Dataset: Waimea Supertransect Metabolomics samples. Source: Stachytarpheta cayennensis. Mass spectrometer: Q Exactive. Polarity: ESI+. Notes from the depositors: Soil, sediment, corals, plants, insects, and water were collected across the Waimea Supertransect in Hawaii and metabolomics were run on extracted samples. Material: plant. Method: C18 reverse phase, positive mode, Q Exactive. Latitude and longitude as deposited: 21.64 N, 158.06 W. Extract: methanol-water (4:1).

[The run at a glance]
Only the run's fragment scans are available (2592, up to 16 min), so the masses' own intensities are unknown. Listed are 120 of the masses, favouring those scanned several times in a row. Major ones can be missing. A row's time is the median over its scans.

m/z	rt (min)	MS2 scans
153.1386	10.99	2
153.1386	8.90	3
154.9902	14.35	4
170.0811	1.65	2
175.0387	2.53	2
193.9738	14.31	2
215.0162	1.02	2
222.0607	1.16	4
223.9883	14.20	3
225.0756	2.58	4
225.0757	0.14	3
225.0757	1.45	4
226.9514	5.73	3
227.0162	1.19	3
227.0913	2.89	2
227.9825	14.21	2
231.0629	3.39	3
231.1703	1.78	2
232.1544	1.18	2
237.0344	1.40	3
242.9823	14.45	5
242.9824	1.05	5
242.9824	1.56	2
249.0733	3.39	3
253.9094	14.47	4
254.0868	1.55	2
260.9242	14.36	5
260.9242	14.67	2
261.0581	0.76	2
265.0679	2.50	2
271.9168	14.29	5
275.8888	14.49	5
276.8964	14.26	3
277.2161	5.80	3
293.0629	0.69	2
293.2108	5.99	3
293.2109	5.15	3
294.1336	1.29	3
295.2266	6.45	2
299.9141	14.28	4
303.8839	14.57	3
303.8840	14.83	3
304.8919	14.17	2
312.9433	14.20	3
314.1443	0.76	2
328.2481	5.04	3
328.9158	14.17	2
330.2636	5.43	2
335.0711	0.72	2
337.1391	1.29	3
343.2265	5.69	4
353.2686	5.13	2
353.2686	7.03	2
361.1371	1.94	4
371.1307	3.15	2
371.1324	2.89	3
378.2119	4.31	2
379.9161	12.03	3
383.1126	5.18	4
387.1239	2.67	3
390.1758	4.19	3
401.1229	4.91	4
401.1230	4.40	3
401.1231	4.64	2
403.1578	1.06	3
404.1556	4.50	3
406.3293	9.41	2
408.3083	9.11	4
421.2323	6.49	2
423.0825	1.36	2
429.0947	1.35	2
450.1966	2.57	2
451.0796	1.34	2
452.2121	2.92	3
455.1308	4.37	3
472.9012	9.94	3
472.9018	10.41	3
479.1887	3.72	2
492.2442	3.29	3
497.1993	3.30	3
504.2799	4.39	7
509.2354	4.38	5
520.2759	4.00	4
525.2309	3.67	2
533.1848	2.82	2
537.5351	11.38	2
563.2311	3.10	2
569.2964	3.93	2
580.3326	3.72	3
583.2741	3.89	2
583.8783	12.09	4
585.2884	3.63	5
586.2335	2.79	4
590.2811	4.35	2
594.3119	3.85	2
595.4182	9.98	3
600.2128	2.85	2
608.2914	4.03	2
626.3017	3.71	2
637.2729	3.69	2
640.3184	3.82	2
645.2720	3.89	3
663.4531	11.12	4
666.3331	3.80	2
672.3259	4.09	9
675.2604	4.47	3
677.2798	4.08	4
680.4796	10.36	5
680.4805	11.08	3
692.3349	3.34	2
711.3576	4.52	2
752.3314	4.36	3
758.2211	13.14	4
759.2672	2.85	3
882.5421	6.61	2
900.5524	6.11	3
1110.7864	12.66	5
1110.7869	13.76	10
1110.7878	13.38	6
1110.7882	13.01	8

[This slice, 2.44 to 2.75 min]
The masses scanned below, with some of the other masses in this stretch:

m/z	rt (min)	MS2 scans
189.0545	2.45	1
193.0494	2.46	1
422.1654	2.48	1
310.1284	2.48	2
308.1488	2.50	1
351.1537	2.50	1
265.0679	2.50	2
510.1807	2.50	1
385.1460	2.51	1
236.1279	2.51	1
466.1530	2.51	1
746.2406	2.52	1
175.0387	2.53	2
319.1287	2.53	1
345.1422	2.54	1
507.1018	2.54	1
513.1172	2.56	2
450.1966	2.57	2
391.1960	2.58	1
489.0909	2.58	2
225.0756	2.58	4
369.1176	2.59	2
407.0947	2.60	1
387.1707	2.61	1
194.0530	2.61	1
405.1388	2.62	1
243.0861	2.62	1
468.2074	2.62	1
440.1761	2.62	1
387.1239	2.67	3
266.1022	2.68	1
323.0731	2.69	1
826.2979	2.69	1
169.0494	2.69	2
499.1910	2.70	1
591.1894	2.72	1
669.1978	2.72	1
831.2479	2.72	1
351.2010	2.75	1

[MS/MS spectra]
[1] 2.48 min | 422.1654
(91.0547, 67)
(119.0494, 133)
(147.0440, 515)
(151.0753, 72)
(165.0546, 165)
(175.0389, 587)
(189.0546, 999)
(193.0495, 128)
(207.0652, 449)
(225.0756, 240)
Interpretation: [M+NH4]+ of C17H24O11; a weak lead is gardenoside, COC(=O)C1=COC(OC2OC(CO)C(O)C(O)C2O)C2C1C=CC2(O)CO or something close to it. Class: Prenol lipids.
Fragment ions: 225.0756: C11H13O5+ (C6H15NO6 lost); 207.0652: C11H11O4+; 193.0495: C10H9O4+; 189.0546: C11H9O3+; 175.0389: C10H7O3+; 165.0546: C9H9O3+; 151.0753: C9H11O2+; 147.0440: C9H7O2+; 119.0494: C8H7O+; 91.0547: C7H7+

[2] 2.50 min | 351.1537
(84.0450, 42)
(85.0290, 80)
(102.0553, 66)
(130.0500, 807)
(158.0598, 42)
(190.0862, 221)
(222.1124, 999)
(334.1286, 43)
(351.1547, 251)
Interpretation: Best ion formula, uncertain: C17H23N2O6+. Class: Carboxylic acids and derivatives.
Fragment ions: 351.1547: C17H23N2O6+ (precursor); 334.1286: C17H20NO6+ (NH3 lost); 222.1124: C12H16NO3+ (C5H7NO3 lost); 190.0862: C11H12NO2+ (C6H11NO4 lost); 158.0598: C10H8NO+ (C7H15NO5 lost); 130.0500: C5H8NO3+; 102.0553: C4H8NO2+; 85.0290: C4H5O2+; 84.0450: C4H6NO+

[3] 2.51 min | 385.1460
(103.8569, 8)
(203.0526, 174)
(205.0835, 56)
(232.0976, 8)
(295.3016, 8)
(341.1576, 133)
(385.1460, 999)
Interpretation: [M+Na]+ of C16H26O9; a weak lead is CC1=C(COC2OC(CO)C(O)C(O)C2O)C(C(CO)C(=O)O)CC1 or something close to it.
Possible structures for C16H26O9 [M+Na]+ (probability): CC1=C(COC2OC(CO)C(O)C(O)C2O)C(C(CO)C(=O)O)CC1, p=33%; not listed, p=67%
Fragment ions: 385.1460: C16H26NaO9+ (precursor); 341.1576: C15H26NaO7+ (CO2 lost); 205.0835: C10H14NaO3+ (C6H12O6 lost); 203.0526: C6H12NaO6+ (C10H14O3 lost)

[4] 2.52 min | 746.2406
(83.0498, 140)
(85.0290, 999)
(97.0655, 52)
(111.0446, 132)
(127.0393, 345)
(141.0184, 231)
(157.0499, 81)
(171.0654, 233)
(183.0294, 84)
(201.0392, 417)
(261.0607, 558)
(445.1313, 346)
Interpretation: Tentative formulas, best first: C34H40N3O16+ 0.20. Fragments with one fitting formula: 171.0654 C8H11O4+, 157.0499 C7H9O4+, 141.0184 C6H5O4+, 127.0393 C6H7O3+, 111.0446 C6H7O2+, 97.0655 C6H9O+, 85.0290 C4H5O2+, 83.0498 C5H7O+.

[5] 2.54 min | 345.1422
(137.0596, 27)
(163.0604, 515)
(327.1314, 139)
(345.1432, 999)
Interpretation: Tentative formulas, best first: C16H22N2NaO5+ 0.18; C13H26KN2O6+ 0.12. Precursor loses H2O to 327.1314. Fragments with one fitting formula: 163.0604 C6H11O5+.

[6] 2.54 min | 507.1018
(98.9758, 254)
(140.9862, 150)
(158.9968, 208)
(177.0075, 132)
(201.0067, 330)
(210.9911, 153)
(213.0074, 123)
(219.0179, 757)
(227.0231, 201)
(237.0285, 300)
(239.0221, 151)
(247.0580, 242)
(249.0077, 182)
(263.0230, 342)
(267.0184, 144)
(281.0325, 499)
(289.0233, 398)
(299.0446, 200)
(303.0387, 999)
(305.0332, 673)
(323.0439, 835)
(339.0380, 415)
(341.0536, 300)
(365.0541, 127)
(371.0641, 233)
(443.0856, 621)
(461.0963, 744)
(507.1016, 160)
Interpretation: Precursor loses CH2O2 to 461.0963, CH2O2 + H2O to 443.0856.

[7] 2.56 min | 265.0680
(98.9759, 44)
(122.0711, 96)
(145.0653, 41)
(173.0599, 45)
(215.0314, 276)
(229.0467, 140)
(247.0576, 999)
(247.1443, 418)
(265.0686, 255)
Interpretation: Best ion formula, uncertain: C11H14NaO6+.
Possible structures for C11H14O6 [M+Na]+ (probability): COC(=O)C1=COC(O)C2C(CO)=CCC12O (in silico), p=11%; COC(=O)C1=COC(O)=C2C(C)(O)CCC12O, p=6%; COC(=O)C1=COC(O)C2C(C)=CC(O)C12O, p=6%; COC(=O)C1=COC(O)C2C1C=CC2(O)CO, p=5%; not listed, p=72%
Fragment ions: 265.0686: C11H14NaO6+ (precursor); 247.0576: C11H12NaO5+ (H2O lost); 173.0599: C11H9O2+; 145.0653: C10H9O+

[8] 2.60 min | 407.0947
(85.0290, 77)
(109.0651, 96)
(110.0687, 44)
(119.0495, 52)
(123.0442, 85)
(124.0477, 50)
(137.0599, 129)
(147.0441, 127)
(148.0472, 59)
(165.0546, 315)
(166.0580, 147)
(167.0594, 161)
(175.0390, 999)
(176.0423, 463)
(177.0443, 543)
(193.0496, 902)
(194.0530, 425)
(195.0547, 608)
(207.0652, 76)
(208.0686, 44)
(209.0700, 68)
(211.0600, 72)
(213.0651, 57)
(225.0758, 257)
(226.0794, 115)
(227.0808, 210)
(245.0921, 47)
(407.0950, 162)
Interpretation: Best ion formula, uncertain: C17H20NaO10+. Another ion of the same compound would help confirm this.
Fragment ions: 407.0950: C17H20NaO10+ (precursor); 225.0758: C11H13O5+ (C6H7NaO5 lost); 211.0600: C10H11O5+ (C7H9NaO5 lost); 207.0652: C11H11O4+; 193.0496: C10H9O4+; 175.0390: C10H7O3+; 165.0546: C9H9O3+; 147.0441: C9H7O2+; 137.0599: C8H9O2+; 123.0442: C7H7O2+; 119.0495: C8H7O+; 109.0651: C7H9O+; 85.0290: C4H5O2+

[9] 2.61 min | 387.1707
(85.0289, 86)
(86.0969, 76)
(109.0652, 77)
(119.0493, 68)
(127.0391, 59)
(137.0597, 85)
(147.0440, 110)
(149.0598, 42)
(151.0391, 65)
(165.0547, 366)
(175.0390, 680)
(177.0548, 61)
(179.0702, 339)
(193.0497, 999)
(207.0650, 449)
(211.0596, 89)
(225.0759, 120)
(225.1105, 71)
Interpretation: Tentative formulas, best first: C21H24FN2O4+ 0.49. Fragments with one fitting formula: 127.0391 C6H7O3+, 109.0652 C7H9O+, 86.0969 C5H12N+, 85.0289 C4H5O2+.

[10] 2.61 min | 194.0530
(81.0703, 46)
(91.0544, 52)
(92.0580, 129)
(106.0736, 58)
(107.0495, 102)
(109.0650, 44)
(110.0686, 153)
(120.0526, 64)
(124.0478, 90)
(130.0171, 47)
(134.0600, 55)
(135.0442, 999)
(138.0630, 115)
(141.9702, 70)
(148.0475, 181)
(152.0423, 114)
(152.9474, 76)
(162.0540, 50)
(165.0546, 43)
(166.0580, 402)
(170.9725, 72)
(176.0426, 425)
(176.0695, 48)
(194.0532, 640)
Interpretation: Best ion formula, uncertain: C10H9O4+. The selected precursor is its M+1 isotope peak.

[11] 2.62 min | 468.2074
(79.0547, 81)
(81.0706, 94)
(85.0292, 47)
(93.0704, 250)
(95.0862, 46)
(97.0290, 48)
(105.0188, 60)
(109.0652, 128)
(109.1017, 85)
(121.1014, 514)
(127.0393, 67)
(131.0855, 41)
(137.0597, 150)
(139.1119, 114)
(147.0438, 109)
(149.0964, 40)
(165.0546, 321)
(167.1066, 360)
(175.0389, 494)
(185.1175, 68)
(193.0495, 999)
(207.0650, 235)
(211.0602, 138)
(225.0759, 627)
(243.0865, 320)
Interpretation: C19H34NO12+; most likely C19H30O12 as [M+NH4]+. No structure assigned.
Fragment ions: 243.0865: C11H15O6+; 225.0759: C11H13O5+; 211.0602: C10H11O5+; 207.0650: C11H11O4+; 193.0495: C10H9O4+; 185.1175: C10H17O3+; 175.0389: C10H7O3+; 167.1066: C10H15O2+; 165.0546: C9H9O3+; 149.0964: C10H13O+; 147.0438: C9H7O2+; 139.1119: C9H15O+; 137.0597: C8H9O2+; 131.0855: C10H11+; 127.0393: C6H7O3+; 121.1014: C9H13+; 109.1017: C8H13+; 109.0652: C7H9O+; 105.0188: C3H5O4+; 97.0290: C5H5O2+; 95.0862: C7H11+; 93.0704: C7H9+; 85.0292: C4H5O2+; 81.0706: C6H9+; 79.0547: C6H7+

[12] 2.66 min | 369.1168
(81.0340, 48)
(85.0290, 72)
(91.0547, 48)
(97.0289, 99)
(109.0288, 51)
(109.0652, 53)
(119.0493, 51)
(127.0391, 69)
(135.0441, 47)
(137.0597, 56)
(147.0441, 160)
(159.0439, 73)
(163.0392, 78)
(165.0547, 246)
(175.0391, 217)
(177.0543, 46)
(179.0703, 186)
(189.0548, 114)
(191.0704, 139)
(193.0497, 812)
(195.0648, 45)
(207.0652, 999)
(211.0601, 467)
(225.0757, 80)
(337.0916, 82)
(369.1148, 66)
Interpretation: [M+H-2H2O]+ of C17H24O11; a weak lead is Feretoside, COC(=O)C1=COC(OC2OC(CO)C(O)C(O)C2O)C2C(CO)=CC(O)C12 or something close to it.
Fragment ions: 369.1148: C17H21O9+ (precursor); 337.0916: C16H17O8+ (CH4O lost); 225.0757: C11H13O5+ (C6H8O4 lost); 211.0601: C10H11O5+ (C7H10O4 lost); 207.0652: C11H11O4+ (C6H10O5 lost); 195.0648: C10H11O4+ (C7H10O5 lost); 193.0497: C10H9O4+ (C7H12O5 lost); 191.0704: C11H11O3+ (C6H10O6 lost); 189.0548: C11H9O3+ (C6H12O6 lost); 179.0703: C10H11O3+ (C7H10O6 lost); 177.0543: C10H9O3+ (C7H12O6 lost); 175.0391: C10H7O3+ (C7H14O6 lost); 165.0547: C9H9O3+; 163.0392: C9H7O3+; 159.0439: C10H7O2+; 147.0441: C9H7O2+; 137.0597: C8H9O2+; 135.0441: C8H7O2+; 127.0391: C6H7O3+; 119.0493: C8H7O+; 109.0652: C7H9O+; 109.0288: C6H5O2+; 97.0289: C5H5O2+; 91.0547: C7H7+; 85.0290: C4H5O2+; 81.0340: C5H5O+

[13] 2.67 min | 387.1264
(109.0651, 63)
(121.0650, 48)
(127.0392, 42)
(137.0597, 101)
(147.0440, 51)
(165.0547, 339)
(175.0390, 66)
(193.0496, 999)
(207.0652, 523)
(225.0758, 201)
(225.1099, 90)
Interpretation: Best ion formula, uncertain: C17H23O10+.
Fragment ions: 225.0758: C11H13O5+ (C6H10O5 lost); 207.0652: C11H11O4+ (C6H12O6 lost); 193.0496: C10H9O4+ (C7H14O6 lost); 175.0390: C10H7O3+; 165.0547: C9H9O3+; 147.0440: C9H7O2+; 137.0597: C8H9O2+; 127.0392: C6H7O3+; 121.0650: C8H9O+; 109.0651: C7H9O+

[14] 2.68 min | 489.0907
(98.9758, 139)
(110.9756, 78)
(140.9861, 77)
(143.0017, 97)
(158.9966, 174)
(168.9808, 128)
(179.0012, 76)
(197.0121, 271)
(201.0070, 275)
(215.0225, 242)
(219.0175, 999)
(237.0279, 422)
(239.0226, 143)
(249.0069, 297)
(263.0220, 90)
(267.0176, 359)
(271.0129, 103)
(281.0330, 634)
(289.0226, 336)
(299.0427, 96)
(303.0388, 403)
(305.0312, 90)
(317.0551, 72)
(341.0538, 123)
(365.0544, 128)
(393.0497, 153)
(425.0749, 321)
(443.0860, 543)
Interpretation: Likely metal adduct ion.

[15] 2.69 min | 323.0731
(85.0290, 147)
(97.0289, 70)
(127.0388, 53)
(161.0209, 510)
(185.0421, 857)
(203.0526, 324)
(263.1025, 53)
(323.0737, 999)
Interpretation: [M+Na]+ of C13H16O8; a weak lead is Benzoic acid + 1O, O-Hex, O=C(O)c1ccccc1OC1OC(CO)C(O)C(O)C1O or something close to it. Class: Organooxygen compounds.
Possible structures for C13H16O8 [M+Na]+ (probability): Benzoic acid + 1O, O-Hex, O=C(O)c1ccccc1OC1OC(CO)C(O)C(O)C1O, p=13%; glucosyl salicylate, O=C(OC1OC(CO)C(O)C(O)C1O)c1ccccc1O, p=6%; not listed, p=81%
Fragment ions: 323.0737: C13H16NaO8+ (precursor); 203.0526: C6H12NaO6+ (C7H4O2 lost); 185.0421: C6H10NaO5+ (C7H6O3 lost); 161.0209: C7H6NaO3+ (C6H10O5 lost); 127.0388: C6H7O3+ (C7H9NaO5 lost); 97.0289: C5H5O2+; 85.0290: C4H5O2+

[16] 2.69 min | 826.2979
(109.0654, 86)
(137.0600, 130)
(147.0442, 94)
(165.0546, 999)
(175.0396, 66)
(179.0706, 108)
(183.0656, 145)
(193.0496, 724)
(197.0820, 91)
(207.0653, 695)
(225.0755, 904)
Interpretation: C34H52NO22+; most likely C34H48O22 as [M+NH4]+. No structure assigned. Class: Prenol lipids.
Fragment ions: 225.0755: C11H13O5+; 207.0653: C11H11O4+; 197.0820: C10H13O4+; 193.0496: C10H9O4+; 183.0656: C9H11O4+; 179.0706: C10H11O3+; 175.0396: C10H7O3+; 165.0546: C9H9O3+; 147.0442: C9H7O2+; 137.0600: C8H9O2+; 109.0654: C7H9O+

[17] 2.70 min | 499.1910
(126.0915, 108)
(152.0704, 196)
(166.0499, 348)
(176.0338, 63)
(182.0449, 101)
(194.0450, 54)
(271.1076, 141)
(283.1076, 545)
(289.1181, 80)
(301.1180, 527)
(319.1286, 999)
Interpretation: C22H31N2O11+; most likely C22H30N2O11 as [M+H]+. No structure assigned.
Fragment ions: 319.1286: C16H19N2O5+ (C6H12O6 lost); 301.1180: C16H17N2O4+ (C6H14O7 lost); 289.1181: C15H17N2O4+; 271.1076: C15H15N2O3+; 194.0450: C9H8NO4+; 182.0449: C8H8NO4+; 176.0338: C9H6NO3+; 166.0499: C8H8NO3+; 152.0704: C8H10NO2+; 126.0915: C7H12NO+

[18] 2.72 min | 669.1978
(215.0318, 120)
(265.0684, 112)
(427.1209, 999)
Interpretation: Tentative formulas, best first: C28H38NaO17+ 0.38.

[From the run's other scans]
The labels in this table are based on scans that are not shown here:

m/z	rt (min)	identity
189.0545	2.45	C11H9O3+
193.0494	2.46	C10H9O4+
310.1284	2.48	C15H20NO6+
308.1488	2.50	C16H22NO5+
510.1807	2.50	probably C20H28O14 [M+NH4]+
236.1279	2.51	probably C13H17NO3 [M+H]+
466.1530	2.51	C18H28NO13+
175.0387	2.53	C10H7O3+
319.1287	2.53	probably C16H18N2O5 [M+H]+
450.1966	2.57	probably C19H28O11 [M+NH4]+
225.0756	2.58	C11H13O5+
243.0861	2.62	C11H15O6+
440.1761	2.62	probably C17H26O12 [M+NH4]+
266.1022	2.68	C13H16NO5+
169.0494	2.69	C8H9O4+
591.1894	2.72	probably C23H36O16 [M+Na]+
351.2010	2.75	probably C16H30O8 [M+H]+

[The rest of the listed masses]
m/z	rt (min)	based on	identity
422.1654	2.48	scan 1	tentatively gardenoside or an isomer, C17H24O11 [M+NH4]+
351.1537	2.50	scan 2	tentatively C17H23N2O6+
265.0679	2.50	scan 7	tentatively C11H14NaO6+
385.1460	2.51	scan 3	tentatively CC1=C(COC2OC(CO)C(O)C(O)C2O)C(C(CO)C(=O)O)CC1 or an isomer, C16H26O9 [M+Na]+
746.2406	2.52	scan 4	no label
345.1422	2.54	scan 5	no label
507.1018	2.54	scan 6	no label
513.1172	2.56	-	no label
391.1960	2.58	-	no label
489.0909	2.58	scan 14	probably a metal adduct ion
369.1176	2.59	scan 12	tentatively Feretoside or an isomer, C17H24O11 [M+H-2H2O]+
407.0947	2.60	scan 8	tentatively C17H20NaO10+
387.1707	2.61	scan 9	no label
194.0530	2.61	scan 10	perhaps an isotope peak of C10H9O4+
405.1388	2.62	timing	probably [M+H]+ of the molecule that gives 369.1176 (tentatively Feretoside or an isomer)
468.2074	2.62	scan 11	probably C19H30O12 [M+NH4]+
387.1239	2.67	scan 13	tentatively C17H23O10+
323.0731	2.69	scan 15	tentatively Benzoic acid + 1O, O-Hex or an isomer, C13H16O8 [M+Na]+
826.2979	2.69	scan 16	probably C34H48O22 [M+NH4]+
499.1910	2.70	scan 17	probably C22H30N2O11 [M+H]+
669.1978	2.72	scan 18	no label
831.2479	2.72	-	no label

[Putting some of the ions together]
- At 2.59 min, 2 masses probably come from one molecule, tentatively Feretoside or an isomer (C17H24O11): 369.1176 [M+H-2H2O]+ and 405.1388 [M+H]+.